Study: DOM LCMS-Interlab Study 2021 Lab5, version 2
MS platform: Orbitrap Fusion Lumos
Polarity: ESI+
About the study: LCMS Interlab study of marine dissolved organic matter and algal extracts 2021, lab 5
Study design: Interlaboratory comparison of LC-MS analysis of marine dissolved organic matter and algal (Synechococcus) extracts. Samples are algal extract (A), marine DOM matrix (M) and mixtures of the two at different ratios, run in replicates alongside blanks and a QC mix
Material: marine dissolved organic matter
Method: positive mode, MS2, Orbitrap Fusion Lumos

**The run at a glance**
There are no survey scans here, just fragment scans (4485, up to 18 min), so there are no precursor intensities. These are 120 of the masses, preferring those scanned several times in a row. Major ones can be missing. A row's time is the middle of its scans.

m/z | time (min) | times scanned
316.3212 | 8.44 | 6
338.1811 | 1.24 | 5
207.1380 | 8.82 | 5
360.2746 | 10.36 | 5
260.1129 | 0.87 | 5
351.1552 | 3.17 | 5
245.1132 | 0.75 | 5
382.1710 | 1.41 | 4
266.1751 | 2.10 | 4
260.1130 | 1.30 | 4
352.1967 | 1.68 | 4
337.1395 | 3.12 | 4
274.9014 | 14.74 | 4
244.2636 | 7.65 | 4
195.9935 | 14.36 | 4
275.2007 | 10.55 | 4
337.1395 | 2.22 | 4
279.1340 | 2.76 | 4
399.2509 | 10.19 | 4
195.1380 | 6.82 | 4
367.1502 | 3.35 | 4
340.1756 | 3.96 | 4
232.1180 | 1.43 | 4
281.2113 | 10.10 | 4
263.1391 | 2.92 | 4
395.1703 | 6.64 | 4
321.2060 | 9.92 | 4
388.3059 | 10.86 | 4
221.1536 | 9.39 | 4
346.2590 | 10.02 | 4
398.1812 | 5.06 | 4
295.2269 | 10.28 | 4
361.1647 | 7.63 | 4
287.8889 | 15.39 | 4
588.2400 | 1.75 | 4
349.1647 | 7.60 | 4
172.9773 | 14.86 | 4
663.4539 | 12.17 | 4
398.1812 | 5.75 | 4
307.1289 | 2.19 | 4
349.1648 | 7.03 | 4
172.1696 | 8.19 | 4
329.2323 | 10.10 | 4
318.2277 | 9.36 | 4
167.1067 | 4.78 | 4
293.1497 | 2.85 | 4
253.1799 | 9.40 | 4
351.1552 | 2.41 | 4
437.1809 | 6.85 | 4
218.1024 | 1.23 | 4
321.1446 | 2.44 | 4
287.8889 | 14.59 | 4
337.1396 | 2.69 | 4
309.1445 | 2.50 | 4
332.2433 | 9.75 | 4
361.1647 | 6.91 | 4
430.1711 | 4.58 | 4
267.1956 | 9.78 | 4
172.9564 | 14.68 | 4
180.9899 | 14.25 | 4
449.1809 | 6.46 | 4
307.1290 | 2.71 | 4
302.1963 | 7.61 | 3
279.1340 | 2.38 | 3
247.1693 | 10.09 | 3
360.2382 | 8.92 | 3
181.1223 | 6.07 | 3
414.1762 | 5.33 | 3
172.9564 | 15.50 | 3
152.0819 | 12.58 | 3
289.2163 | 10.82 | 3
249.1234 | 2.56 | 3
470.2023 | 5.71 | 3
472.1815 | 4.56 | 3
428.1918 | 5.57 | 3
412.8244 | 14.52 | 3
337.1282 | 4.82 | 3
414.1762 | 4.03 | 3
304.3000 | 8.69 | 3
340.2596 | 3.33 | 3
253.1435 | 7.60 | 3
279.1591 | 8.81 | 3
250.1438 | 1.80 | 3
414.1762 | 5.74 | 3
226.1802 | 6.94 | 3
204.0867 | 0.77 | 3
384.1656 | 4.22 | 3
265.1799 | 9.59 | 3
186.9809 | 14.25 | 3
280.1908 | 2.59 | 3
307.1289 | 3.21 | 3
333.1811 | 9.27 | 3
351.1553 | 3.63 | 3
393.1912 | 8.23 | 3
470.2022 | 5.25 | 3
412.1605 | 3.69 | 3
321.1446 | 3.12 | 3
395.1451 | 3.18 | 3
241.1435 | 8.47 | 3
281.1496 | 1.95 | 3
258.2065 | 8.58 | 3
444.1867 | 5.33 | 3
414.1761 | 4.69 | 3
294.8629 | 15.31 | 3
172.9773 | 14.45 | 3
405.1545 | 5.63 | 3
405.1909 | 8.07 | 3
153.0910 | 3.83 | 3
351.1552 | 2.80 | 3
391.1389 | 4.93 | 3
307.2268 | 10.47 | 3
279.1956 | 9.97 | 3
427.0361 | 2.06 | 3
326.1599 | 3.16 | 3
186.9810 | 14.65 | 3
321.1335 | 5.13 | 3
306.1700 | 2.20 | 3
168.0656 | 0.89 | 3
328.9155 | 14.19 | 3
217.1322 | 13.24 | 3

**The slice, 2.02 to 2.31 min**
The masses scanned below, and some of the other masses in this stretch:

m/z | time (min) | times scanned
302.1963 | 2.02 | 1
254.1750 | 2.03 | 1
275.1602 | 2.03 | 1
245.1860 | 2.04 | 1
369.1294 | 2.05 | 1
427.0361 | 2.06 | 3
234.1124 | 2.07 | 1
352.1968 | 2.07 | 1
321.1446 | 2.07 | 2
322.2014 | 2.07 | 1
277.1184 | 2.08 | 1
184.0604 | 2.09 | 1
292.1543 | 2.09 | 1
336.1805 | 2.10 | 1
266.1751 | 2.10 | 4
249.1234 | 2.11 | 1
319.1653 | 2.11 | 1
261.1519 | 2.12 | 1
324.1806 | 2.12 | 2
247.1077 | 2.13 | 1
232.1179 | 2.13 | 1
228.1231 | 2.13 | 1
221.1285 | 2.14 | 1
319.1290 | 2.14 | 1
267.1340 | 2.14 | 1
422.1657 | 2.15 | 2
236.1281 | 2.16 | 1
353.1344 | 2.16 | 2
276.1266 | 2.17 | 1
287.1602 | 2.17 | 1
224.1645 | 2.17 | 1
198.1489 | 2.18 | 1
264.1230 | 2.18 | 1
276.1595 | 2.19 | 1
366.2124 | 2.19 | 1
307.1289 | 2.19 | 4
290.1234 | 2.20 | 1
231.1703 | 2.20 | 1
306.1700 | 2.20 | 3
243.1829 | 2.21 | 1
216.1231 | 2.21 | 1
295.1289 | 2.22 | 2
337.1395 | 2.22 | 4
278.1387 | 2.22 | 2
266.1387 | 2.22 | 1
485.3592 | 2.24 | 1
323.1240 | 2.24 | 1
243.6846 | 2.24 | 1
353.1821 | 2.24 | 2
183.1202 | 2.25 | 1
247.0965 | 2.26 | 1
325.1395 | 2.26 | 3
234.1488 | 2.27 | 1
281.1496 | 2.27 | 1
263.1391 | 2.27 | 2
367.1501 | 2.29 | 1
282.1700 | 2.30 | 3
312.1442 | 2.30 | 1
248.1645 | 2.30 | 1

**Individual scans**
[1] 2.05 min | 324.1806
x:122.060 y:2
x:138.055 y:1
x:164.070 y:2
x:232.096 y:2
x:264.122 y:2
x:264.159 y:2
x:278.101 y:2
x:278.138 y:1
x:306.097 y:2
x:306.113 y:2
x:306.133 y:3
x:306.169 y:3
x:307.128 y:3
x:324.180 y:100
C17H26NO5+; most likely C17H25NO5 as [M+H]+. No structure assigned. Confidence 0.78.
Peaks: 122.060 C7H8NO+ | 138.055 C7H8NO2+ loss of C10H18O3 | 164.070 C9H10NO2+ loss of C8H16O3 | 264.122 C14H18NO4+ loss of C3H8O | 264.159 C15H22NO3+ loss of C2H4O2 | 278.138 C15H20NO4+ loss of C2H6O | 306.169 C17H24NO4+ loss of H2O | 324.180 C17H26NO5+ precursor

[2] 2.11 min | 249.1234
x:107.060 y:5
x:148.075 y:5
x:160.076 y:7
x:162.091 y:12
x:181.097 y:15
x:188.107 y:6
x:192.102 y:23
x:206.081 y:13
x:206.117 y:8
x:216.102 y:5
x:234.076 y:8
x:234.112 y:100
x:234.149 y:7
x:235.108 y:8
Composition C13H17N2O3+; not identified further. This scan alone may not settle the call.

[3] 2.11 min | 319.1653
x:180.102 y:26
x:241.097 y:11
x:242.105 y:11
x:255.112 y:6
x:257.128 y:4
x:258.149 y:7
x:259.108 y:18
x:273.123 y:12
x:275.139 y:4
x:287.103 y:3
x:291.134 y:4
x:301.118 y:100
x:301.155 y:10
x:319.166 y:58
Best ion formula, uncertain: C17H23N2O4+.

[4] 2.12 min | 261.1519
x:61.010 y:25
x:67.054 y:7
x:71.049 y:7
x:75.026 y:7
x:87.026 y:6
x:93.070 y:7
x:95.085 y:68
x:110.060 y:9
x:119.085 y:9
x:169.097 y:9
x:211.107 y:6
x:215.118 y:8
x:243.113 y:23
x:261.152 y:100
By mass alone: 95.085 C7H11+, 71.049 C4H7O+, 67.054 C5H7+.

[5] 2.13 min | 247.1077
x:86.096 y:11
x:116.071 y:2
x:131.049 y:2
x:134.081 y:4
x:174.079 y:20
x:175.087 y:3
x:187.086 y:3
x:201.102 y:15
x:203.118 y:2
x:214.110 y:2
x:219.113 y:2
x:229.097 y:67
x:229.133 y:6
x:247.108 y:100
Composition C13H15N2O3+; not identified further. Confidence 1.00.
Peaks: 174.079 C10H10N2O+• | 187.086 C11H11N2O+ loss of C2H4O2 | 201.102 C12H13N2O+ loss of CH2O2 | 229.097 C13H13N2O2+ loss of H2O | 247.108 C13H15N2O3+ precursor

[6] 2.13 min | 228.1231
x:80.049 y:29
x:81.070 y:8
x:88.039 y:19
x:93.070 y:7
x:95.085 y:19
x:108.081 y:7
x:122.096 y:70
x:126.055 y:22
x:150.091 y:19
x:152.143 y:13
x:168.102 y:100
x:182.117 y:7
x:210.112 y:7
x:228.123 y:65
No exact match. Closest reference: kainic acid, C=C(C)C1CNC(C(=O)O)C1CC(=O)O ([M+H]+ 214.1074), shifted by +14.0157 (+CH2). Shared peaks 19, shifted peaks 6. Formula C11H17NO4, [M+H]+. The formula is firmer than the structure.
Peaks: 80.049 C5H6N+ loss of C6H12O4 | 81.070 C6H9+ loss of C5H9NO4 | 88.039 C3H6NO2+ loss of C8H12O2 | 93.070 C7H9+ loss of C4H9NO4 | 95.085 C7H11+ loss of C4H7NO4 | 108.081 C7H10N+ loss of C4H8O4 | 122.096 C8H12N+ loss of C3H6O4 | 126.055 C6H8NO2+ loss of C5H10O2 | 150.091 C9H12NO+ loss of C2H6O3 | 168.102 C9H14NO2+ loss of C2H4O2 | 182.117 C10H16NO2+ loss of CH2O2 | 228.123 C11H18NO4+ precursor

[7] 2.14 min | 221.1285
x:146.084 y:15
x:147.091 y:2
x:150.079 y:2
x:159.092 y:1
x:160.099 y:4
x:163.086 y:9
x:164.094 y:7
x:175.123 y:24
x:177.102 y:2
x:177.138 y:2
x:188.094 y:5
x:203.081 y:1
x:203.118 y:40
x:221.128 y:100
Composition C12H17N2O2+; not identified further. Confidence 1.00.
Peaks: 146.084 C9H10N2+• | 147.091 C9H11N2+ loss of C3H6O2 | 163.086 C9H11N2O+ loss of C3H6O | 164.094 C9H12N2O+• | 175.123 C11H15N2+ loss of CH2O2 | 177.102 C10H13N2O+ loss of C2H4O | 177.138 C11H17N2+ loss of CO2 | 188.094 C11H12N2O+• | 203.118 C12H15N2O+ loss of H2O | 221.128 C12H17N2O2+ precursor

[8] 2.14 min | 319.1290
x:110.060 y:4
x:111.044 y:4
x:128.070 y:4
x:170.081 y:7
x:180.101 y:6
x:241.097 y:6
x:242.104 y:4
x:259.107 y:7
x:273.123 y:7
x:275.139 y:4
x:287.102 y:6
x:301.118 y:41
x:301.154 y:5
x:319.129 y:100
Composition C16H19N2O5+; not identified further. Confidence 1.00.
Peaks: 110.060 C6H8NO+ | 111.044 C6H7O2+ | 128.070 C6H10NO2+ loss of C10H9NO3 | 170.081 C8H12NO3+ loss of C8H7NO2 | 180.101 C10H14NO2+ loss of C6H5NO3 | 241.097 C14H13N2O2+ loss of C2H6O3 | 259.107 C14H15N2O3+ loss of C2H4O2 | 273.123 C15H17N2O3+ loss of CH2O2 | 275.139 C15H19N2O3+ loss of CO2 | 287.102 C15H15N2O4+ loss of CH4O | 301.118 C16H17N2O4+ loss of H2O | 319.129 C16H19N2O5+ precursor

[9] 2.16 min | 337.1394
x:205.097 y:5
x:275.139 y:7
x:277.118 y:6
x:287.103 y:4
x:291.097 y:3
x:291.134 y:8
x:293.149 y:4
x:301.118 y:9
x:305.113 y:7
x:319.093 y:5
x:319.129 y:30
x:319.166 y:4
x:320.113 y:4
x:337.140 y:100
Best ion formula, uncertain: C16H21N2O6+. Confidence 0.85.
Peaks: 205.097 C11H13N2O2+ loss of C5H8O4 | 275.139 C15H19N2O3+ loss of CH2O3 | 277.118 C14H17N2O4+ loss of C2H4O2 | 287.103 C15H15N2O4+ | 291.097 C14H15N2O5+ loss of C2H6O | 291.134 C15H19N2O4+ loss of CH2O2 | 293.149 C15H21N2O4+ loss of CO2 | 301.118 C16H17N2O4+ loss of 2 H2O | 305.113 C15H17N2O5+ loss of CH4O | 319.129 C16H19N2O5+ loss of H2O | 320.113 C16H18NO6+ loss of NH3 | 337.140 C16H21N2O6+ precursor

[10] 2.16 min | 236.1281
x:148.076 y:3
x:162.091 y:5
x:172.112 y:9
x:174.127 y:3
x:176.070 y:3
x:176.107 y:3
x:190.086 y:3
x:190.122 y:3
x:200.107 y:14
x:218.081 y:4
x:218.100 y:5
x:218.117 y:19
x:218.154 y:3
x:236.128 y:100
Composition C13H18NO3+; not identified further. Confidence 1.00.
Peaks: 148.076 C9H10NO+ loss of C4H8O2 | 162.091 C10H12NO+ loss of C3H6O2 | 172.112 C12H14N+ loss of CH2O2 + H2O | 174.127 C12H16N+ loss of CH2O3 | 176.070 C10H10NO2+ loss of C3H8O | 176.107 C11H14NO+ loss of C2H4O2 | 190.086 C11H12NO2+ loss of C2H6O | 190.122 C12H16NO+ loss of CH2O2 | 200.107 C13H14NO+ loss of 2 H2O | 218.117 C13H16NO2+ loss of H2O | 236.128 C13H18NO3+ precursor

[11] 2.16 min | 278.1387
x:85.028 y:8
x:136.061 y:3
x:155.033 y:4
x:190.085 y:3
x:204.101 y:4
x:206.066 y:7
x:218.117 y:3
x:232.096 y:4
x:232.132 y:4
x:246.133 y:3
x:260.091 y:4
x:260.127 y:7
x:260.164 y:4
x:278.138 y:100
Composition C15H20NO4+; not identified further. Confidence 0.99.
Peaks: 85.028 C4H5O2+ loss of C11H15NO2 | 155.033 C7H7O4+ loss of C8H13N | 190.085 C11H12NO2+ loss of C4H8O2 | 204.101 C12H14NO2+ loss of C3H6O2 | 218.117 C13H16NO2+ loss of C2H4O2 | 232.096 C13H14NO3+ loss of C2H6O | 232.132 C14H18NO2+ loss of CH2O2 | 260.127 C15H18NO3+ loss of H2O | 278.138 C15H20NO4+ precursor

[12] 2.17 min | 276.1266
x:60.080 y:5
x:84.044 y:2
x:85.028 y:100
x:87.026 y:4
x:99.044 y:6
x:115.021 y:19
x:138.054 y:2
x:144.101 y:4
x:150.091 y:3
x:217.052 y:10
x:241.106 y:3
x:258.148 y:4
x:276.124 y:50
Losses from the precursor: C3H9N to 217.052. Tentative formulas, best first: C12H22NO4S+, score 0.84. The first would be C12H21NO4S as [M+H]+. If C12H22NO4S+: assigned ions: 217.052 C9H13O4S+, 115.021 C5H7OS+, 99.044 C5H7O2+, 85.028 C4H5O2+, 60.080 C3H10N+.

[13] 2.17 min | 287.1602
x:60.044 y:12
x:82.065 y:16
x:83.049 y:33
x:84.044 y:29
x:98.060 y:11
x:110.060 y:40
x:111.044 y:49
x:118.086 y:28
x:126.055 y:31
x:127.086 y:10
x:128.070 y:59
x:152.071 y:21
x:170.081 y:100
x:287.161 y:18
Composition C13H23N2O5+; not identified further. Confidence 0.98.
Peaks: 60.044 C2H6NO+ | 82.065 C5H8N+ | 83.049 C5H7O+ | 84.044 C4H6NO+ | 98.060 C5H8NO+ loss of C8H15NO4 | 110.060 C6H8NO+ loss of C7H15NO4 | 111.044 C6H7O2+ loss of C7H16N2O3 | 118.086 C5H12NO2+ loss of C8H11NO3 | 126.055 C6H8NO2+ loss of C7H15NO3 | 127.086 C6H11N2O+ loss of C7H12O4 | 128.070 C6H10NO2+ loss of C7H13NO3 | 152.071 C8H10NO2+ loss of C5H13NO3 | 170.081 C8H12NO3+ loss of C5H11NO2 | 287.161 C13H23N2O5+ precursor

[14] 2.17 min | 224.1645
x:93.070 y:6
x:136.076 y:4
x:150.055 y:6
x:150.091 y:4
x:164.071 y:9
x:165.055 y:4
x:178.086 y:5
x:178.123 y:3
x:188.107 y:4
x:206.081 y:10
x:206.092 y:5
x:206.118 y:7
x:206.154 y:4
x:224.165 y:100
Best ion formula, uncertain: C13H22NO2+. The call may need more than this one scan.

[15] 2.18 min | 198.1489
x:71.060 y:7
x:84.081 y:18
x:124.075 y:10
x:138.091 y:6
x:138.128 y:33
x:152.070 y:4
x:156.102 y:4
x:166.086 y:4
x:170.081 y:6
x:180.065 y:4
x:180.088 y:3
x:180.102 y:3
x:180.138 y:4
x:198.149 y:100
Composition C11H20NO2+; not identified further. Confidence 0.99.
Peaks: 84.081 C5H10N+ loss of C6H10O2 | 124.075 C7H10NO+ loss of C4H10O | 138.091 C8H12NO+ loss of C3H8O | 138.128 C9H16N+ loss of C2H4O2 | 156.102 C8H14NO2+ loss of C3H6 | 180.138 C11H18NO+ loss of H2O | 198.149 C11H20NO2+ precursor

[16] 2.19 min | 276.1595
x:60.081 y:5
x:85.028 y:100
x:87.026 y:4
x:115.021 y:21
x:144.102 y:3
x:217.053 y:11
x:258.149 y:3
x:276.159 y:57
Best ion formula, uncertain: C16H22NO3+. Confidence 0.81.
Peaks: 60.081 C3H10N+ | 85.028 C4H5O2+ loss of C12H17NO | 276.159 C16H22NO3+ precursor

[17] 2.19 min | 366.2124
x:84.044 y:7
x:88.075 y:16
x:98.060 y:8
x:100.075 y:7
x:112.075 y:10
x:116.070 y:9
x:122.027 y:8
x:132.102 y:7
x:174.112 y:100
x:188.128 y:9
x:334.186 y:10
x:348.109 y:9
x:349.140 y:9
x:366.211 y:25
C16H32NO8+; most likely C16H31NO8 as [M+H]+. No structure assigned. Confidence 0.96. Likely class: Organooxygen compounds.
Peaks: 84.044 C4H6NO+ | 88.075 C4H10NO+ | 98.060 C5H8NO+ | 100.075 C5H10NO+ | 112.075 C6H10NO+ | 116.070 C5H10NO2+ | 132.102 C6H14NO2+ | 174.112 C8H16NO3+ loss of C8H16O5 | 188.128 C9H18NO3+ loss of C7H14O5 | 334.186 C15H28NO7+ loss of CH4O | 366.211 C16H32NO8+ precursor

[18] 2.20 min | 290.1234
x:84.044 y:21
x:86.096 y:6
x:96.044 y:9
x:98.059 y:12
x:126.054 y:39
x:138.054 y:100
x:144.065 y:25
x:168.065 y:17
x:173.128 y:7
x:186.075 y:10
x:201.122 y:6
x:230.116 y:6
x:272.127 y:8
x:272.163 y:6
Composition C12H20NO7+; not identified further. Confidence 1.00. Likely class: Organooxygen compounds.
Peaks: 84.044 C4H6NO+ | 86.096 C5H12N+ | 96.044 C5H6NO+ loss of C7H14O6 | 98.059 C5H8NO+ loss of C7H12O6 | 126.054 C6H8NO2+ loss of C6H12O5 | 138.054 C7H8NO2+ loss of C5H12O5 | 144.065 C6H10NO3+ loss of C6H10O4 | 168.065 C8H10NO3+ loss of C4H10O4 | 186.075 C8H12NO4+ loss of C4H8O3
Structure candidates for C12H19NO7 [M+H]+, most likely first: 13% C=C(C)C(=O)OC1OC(CO)C(O)C(O)C1NC(C)=O | 4% CC(=O)N(C(=O)C1CC1)C1C(O)OC(CO)C(O)C1O (in silico) | 3% C=C(C)C(=O)OCC1OC(O)C(NC(C)=O)C(O)C1O | 80% not listed

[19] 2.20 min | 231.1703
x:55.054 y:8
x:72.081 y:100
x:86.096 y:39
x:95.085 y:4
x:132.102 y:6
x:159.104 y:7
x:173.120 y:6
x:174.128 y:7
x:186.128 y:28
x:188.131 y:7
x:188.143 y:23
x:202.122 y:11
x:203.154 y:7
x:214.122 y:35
C11H23N2O3+; most likely C11H22N2O3 as [M+H]+. No structure assigned. Confidence 0.93. Likely class: Carboxylic acids and derivatives.
Peaks: 55.054 C4H7+ loss of C7H16N2O3 | 72.081 C4H10N+ loss of C7H13NO3 | 86.096 C5H12N+ loss of C6H11NO3 | 95.085 C7H11+ loss of C4H12N2O3 | 132.102 C6H14NO2+ loss of C5H9NO
Structure candidates for C11H22N2O3 [M+H]+, most likely first: 13% Valylleucine, CC(C)CC(NC(=O)C(N)C(C)C)C(=O)O | 87% not listed

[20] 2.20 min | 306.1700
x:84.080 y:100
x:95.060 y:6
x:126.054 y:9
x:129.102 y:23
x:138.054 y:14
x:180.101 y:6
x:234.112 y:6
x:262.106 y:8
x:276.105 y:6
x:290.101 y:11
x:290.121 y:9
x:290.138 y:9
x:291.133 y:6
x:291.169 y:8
Composition C17H24NO4+; not identified further. This scan alone may not settle the call. Confidence 0.93.
Peaks: 84.080 C5H10N+ | 126.054 C6H8NO2+ loss of C11H16O2 | 138.054 C7H8NO2+ loss of C10H16O2 | 180.101 C10H14NO2+ loss of C7H10O2 | 234.112 C13H16NO3+ loss of C4H8O | 262.106 C14H16NO4+ loss of C3H8 | 290.138 C16H20NO4+ loss of CH4

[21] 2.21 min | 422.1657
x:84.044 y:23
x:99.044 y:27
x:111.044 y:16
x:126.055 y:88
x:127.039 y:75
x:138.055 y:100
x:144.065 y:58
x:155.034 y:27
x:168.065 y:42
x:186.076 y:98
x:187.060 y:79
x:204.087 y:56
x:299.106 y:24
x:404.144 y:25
Composition C17H28NO11+; not identified further. Confidence 1.00. Likely class: Organooxygen compounds.
Peaks: 84.044 C4H6NO+ | 99.044 C5H7O2+ | 111.044 C6H7O2+ | 126.055 C6H8NO2+ | 127.039 C6H7O3+ | 138.055 C7H8NO2+ | 144.065 C6H10NO3+ | 155.034 C7H7O4+ | 168.065 C8H10NO3+ | 186.076 C8H12NO4+ | 187.060 C8H11O5+ | 204.087 C8H14NO5+

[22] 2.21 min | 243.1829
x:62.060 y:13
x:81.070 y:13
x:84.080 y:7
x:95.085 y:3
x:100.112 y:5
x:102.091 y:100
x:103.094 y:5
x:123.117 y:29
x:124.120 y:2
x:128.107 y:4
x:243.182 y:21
By mass alone: 123.117 C9H15+, 102.091 C5H12NO+, 84.080 C5H10N+, 81.070 C6H9+, 62.060 C2H8NO+.

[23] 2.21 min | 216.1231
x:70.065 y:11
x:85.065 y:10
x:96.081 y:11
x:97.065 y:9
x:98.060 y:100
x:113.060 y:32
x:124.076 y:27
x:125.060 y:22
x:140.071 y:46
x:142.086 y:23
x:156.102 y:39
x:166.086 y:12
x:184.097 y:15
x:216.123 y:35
Composition C10H18NO4+; not identified further. Confidence 1.00.
Peaks: 70.065 C4H8N+ loss of C6H10O4 | 85.065 C5H9O+ loss of C5H9NO3 | 96.081 C6H10N+ loss of C4H8O4 | 97.065 C6H9O+ loss of C4H9NO3 | 98.060 C5H8NO+ loss of C5H10O3 | 113.060 C6H9O2+ loss of C4H9NO2 | 124.076 C7H10NO+ loss of C3H8O3 | 125.060 C7H9O2+ loss of C3H9NO2 | 140.071 C7H10NO2+ loss of C3H8O2 | 142.086 C7H12NO2+ loss of C3H6O2 | 156.102 C8H14NO2+ loss of C2H4O2 | 166.086 C9H12NO2+ | 184.097 C9H14NO3+ loss of CH4O | 216.123 C10H18NO4+ precursor

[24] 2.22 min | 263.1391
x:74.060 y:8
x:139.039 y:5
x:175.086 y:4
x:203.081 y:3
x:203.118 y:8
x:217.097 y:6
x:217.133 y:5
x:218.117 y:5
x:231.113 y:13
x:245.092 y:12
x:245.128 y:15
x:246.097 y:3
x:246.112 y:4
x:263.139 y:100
Composition C14H19N2O3+; not identified further. Confidence 0.98.
Peaks: 74.060 C3H8NO+ loss of C11H11NO2 | 139.039 C7H7O3+ loss of C7H12N2 | 175.086 C10H11N2O+ loss of C4H8O2 | 203.081 C11H11N2O2+ loss of C3H8O | 203.118 C12H15N2O+ loss of C2H4O2 | 217.097 C12H13N2O2+ loss of C2H6O | 217.133 C13H17N2O+ loss of CH2O2 | 218.117 C13H16NO2+ loss of CH3NO | 231.113 C13H15N2O2+ loss of CH4O | 245.128 C14H17N2O2+ loss of H2O | 246.112 C14H16NO3+ loss of NH3 | 263.139 C14H19N2O3+ precursor

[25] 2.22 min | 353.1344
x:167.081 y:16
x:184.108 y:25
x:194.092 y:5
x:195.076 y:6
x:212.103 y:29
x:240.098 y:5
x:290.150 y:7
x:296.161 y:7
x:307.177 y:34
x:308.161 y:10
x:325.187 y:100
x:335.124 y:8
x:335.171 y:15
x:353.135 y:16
Best ion formula, uncertain: C16H21N2O7+. This scan alone may not settle the call.

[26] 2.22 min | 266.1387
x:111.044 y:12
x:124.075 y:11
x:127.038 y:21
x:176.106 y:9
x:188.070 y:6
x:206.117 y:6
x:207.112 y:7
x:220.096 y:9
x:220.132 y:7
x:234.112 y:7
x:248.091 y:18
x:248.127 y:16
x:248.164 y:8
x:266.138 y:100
Composition C14H20NO4+; not identified further. Confidence 0.99.
Peaks: 111.044 C6H7O2+ loss of C8H13NO2 | 124.075 C7H10NO+ loss of C7H10O3 | 127.038 C6H7O3+ loss of C8H13NO | 176.106 C11H14NO+ loss of C3H6O3 | 188.070 C11H10NO2+ | 206.117 C12H16NO2+ loss of C2H4O2 | 220.096 C12H14NO3+ loss of C2H6O | 220.132 C13H18NO2+ loss of CH2O2 | 234.112 C13H16NO3+ loss of CH4O | 248.127 C14H18NO3+ loss of H2O | 266.138 C14H20NO4+ precursor

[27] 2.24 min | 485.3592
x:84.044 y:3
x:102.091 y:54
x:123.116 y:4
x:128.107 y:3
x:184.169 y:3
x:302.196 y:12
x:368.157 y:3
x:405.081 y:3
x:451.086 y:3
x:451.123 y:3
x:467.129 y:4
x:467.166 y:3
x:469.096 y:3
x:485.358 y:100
Tentatively CC1(C)CC(OC(=O)CCC(=O)OC2CC(C)(C)N(CCO)C(C)(C)C2)CC(C)(C)N1CCO (C26H48N2O6, [M+H]+). This scan alone may not settle the call. Confidence 0.66.
Peaks: 84.044 C4H6NO+ | 102.091 C5H12NO+ | 123.116 C9H15+ | 128.107 C7H14NO+ | 184.169 C11H22NO+ | 302.196 C15H28NO5+ loss of C11H21NO | 485.358 C26H49N2O6+ precursor
Structure candidates for C26H48N2O6 [M+H]+, most likely first: 66% CC1(C)CC(OC(=O)CCC(=O)OC2CC(C)(C)N(CCO)C(C)(C)C2)CC(C)(C)N1CCO | 4% CCON1C(C)(C)CC(OC(=O)CCC(=O)OC2CC(C)(C)N(OCC)C(C)(C)C2)CC1(C)C | 30% not listed

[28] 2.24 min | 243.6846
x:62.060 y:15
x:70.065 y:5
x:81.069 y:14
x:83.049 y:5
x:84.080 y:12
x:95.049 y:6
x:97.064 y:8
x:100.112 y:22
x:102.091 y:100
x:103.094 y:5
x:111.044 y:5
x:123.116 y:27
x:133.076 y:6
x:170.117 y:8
Unknown.

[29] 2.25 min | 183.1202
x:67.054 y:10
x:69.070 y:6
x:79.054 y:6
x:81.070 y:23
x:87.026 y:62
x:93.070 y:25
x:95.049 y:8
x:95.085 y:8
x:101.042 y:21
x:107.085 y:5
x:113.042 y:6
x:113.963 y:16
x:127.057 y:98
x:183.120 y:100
Best ion formula, uncertain: C11H19S+. Confidence 0.76.
Peaks: 67.054 C5H7+ loss of C6H12S | 69.070 C5H9+ loss of C6H10S | 79.054 C6H7+ loss of C5H12S | 81.070 C6H9+ loss of C5H10S | 87.026 C4H7S+ loss of C7H12 | 93.070 C7H9+ loss of C4H10S | 95.085 C7H11+ loss of C4H8S | 101.042 C5H9S+ loss of C6H10 | 107.085 C8H11+ loss of C3H8S | 113.042 C6H9S+ loss of C5H10 | 127.057 C7H11S+ loss of C4H8 | 183.120 C11H19S+ precursor

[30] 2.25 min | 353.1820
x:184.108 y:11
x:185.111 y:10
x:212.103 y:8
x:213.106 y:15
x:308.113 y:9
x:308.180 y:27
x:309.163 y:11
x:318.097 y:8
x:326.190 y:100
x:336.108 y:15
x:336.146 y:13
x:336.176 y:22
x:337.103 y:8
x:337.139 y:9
Composition C16H25N4O5+; not identified further. This scan alone may not settle the call. Some main peaks are unassigned, so the spectrum may be mixed.

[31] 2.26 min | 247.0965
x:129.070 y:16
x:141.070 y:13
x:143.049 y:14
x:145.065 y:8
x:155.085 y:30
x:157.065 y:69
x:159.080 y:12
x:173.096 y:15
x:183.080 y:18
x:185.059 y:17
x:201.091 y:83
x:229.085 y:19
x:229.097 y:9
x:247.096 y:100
Composition C14H15O4+; not identified further. Confidence 1.00.
Peaks: 129.070 C10H9+ loss of C4H6O4 | 141.070 C11H9+ loss of C3H6O4 | 143.049 C10H7O+ loss of C4H8O3 | 145.065 C10H9O+ loss of C4H6O3 | 155.085 C12H11+ loss of C2H4O4 | 157.065 C11H9O+ loss of C3H6O3 | 159.080 C11H11O+ loss of C3H4O3 | 173.096 C12H13O+ loss of C2H2O3 | 183.080 C13H11O+ loss of CH2O2 + H2O | 185.059 C12H9O2+ loss of C2H6O2 | 201.091 C13H13O2+ loss of CH2O2 | 229.085 C14H13O3+ loss of H2O | 247.096 C14H15O4+ precursor

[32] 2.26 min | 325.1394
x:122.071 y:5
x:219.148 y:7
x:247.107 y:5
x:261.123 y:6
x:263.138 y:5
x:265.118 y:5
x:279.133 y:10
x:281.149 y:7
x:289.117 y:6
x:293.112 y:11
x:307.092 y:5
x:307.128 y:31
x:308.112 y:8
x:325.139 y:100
C15H21N2O6+; most likely C15H20N2O6 as [M+H]+. No structure assigned. Confidence 0.85.
Peaks: 219.148 C13H19N2O+ loss of C2H2O5 | 247.107 C13H15N2O3+ loss of C2H6O3 | 261.123 C14H17N2O3+ loss of CH2O2 + H2O | 263.138 C14H19N2O3+ loss of CH2O3 | 265.118 C13H17N2O4+ loss of C2H4O2 | 279.133 C14H19N2O4+ loss of CH2O2 | 281.149 C14H21N2O4+ loss of CO2 | 289.117 C15H17N2O4+ loss of 2 H2O | 293.112 C14H17N2O5+ loss of CH4O | 307.128 C15H19N2O5+ loss of H2O | 308.112 C15H18NO6+ loss of NH3 | 325.139 C15H21N2O6+ precursor

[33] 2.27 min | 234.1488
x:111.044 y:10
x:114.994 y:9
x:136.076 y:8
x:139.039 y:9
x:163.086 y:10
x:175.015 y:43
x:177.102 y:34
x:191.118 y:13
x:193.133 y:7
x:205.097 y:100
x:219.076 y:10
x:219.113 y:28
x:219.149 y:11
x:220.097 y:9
By mass alone: 136.076 C8H10NO+, 111.044 C6H7O2+.

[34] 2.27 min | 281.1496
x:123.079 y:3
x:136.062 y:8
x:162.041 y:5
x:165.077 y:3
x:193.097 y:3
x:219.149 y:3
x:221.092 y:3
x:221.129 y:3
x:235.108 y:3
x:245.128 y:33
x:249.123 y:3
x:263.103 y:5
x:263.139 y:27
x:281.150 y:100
Best ion formula, uncertain: C14H21N2O4+. Confidence 0.57.
Peaks: 193.097 C10H13N2O2+ loss of C4H8O2 | 219.149 C13H19N2O+ loss of CH2O3 | 221.092 C11H13N2O3+ loss of C3H8O | 221.129 C12H17N2O2+ loss of C2H4O2 | 235.108 C12H15N2O3+ loss of C2H6O | 245.128 C14H17N2O2+ loss of 2 H2O | 249.123 C13H17N2O3+ loss of CH4O | 263.139 C14H19N2O3+ loss of H2O | 281.150 C14H21N2O4+ precursor

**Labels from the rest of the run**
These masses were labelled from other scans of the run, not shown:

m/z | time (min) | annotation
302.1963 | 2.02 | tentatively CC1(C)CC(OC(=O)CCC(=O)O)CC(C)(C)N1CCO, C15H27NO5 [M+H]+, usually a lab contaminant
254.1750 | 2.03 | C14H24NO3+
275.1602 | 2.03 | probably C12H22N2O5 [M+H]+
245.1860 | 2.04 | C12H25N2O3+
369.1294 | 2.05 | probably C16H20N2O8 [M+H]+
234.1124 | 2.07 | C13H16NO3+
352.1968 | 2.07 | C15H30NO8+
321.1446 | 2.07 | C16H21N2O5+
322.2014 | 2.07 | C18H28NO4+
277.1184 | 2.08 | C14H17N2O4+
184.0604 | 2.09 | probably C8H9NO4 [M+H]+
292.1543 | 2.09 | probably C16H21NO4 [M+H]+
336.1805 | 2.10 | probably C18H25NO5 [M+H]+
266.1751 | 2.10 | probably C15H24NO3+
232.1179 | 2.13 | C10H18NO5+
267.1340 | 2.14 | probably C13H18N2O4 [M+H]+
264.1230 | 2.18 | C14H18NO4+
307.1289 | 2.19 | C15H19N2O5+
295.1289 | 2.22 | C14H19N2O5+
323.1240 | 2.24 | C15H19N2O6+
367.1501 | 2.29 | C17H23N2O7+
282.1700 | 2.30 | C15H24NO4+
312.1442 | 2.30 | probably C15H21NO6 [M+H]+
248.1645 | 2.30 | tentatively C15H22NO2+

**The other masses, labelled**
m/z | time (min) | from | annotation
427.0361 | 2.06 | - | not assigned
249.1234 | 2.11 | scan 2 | probably C13H17N2O3+
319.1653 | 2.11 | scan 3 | tentatively C17H23N2O4+
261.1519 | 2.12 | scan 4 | not assigned
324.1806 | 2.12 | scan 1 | probably C17H25NO5 [M+H]+
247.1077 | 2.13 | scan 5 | C13H15N2O3+
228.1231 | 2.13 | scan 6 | probably C11H17NO4 [M+H]+
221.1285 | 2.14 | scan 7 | C12H17N2O2+
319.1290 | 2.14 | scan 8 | C16H19N2O5+
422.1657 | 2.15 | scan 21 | C17H28NO11+
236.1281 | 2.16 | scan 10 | C13H18NO3+
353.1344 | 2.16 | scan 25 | tentatively C16H21N2O7+
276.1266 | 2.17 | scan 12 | not assigned
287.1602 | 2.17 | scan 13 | C13H23N2O5+
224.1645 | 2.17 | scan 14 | tentatively C13H22NO2+
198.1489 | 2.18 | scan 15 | C11H20NO2+
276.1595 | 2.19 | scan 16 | tentatively C16H22NO3+
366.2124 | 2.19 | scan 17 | probably C16H31NO8 [M+H]+
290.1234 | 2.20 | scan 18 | C12H20NO7+
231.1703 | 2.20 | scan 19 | probably C11H22N2O3 [M+H]+
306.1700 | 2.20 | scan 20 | probably C17H24NO4+
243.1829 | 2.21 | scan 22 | not assigned
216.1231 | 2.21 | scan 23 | C10H18NO4+
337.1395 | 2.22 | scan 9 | tentatively C16H21N2O6+
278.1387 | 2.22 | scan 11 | C15H20NO4+
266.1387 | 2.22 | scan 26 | C14H20NO4+
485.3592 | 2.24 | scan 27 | tentatively CC1(C)CC(OC(=O)CCC(=O)OC2CC(C)(C)N(CCO)C(C)(C)C2)CC(C)(C)N1CCO, C26H48N2O6 [M+H]+, usually a lab contaminant
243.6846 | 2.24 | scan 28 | not assigned
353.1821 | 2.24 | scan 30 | probably C16H25N4O5+ (the spectrum may be mixed)
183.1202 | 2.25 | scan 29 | tentatively C11H19S+
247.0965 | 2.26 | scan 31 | C14H15O4+
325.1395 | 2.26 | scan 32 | probably C15H20N2O6 [M+H]+
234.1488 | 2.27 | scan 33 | not assigned
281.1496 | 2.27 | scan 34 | tentatively C14H21N2O4+
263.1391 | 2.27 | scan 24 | C14H19N2O3+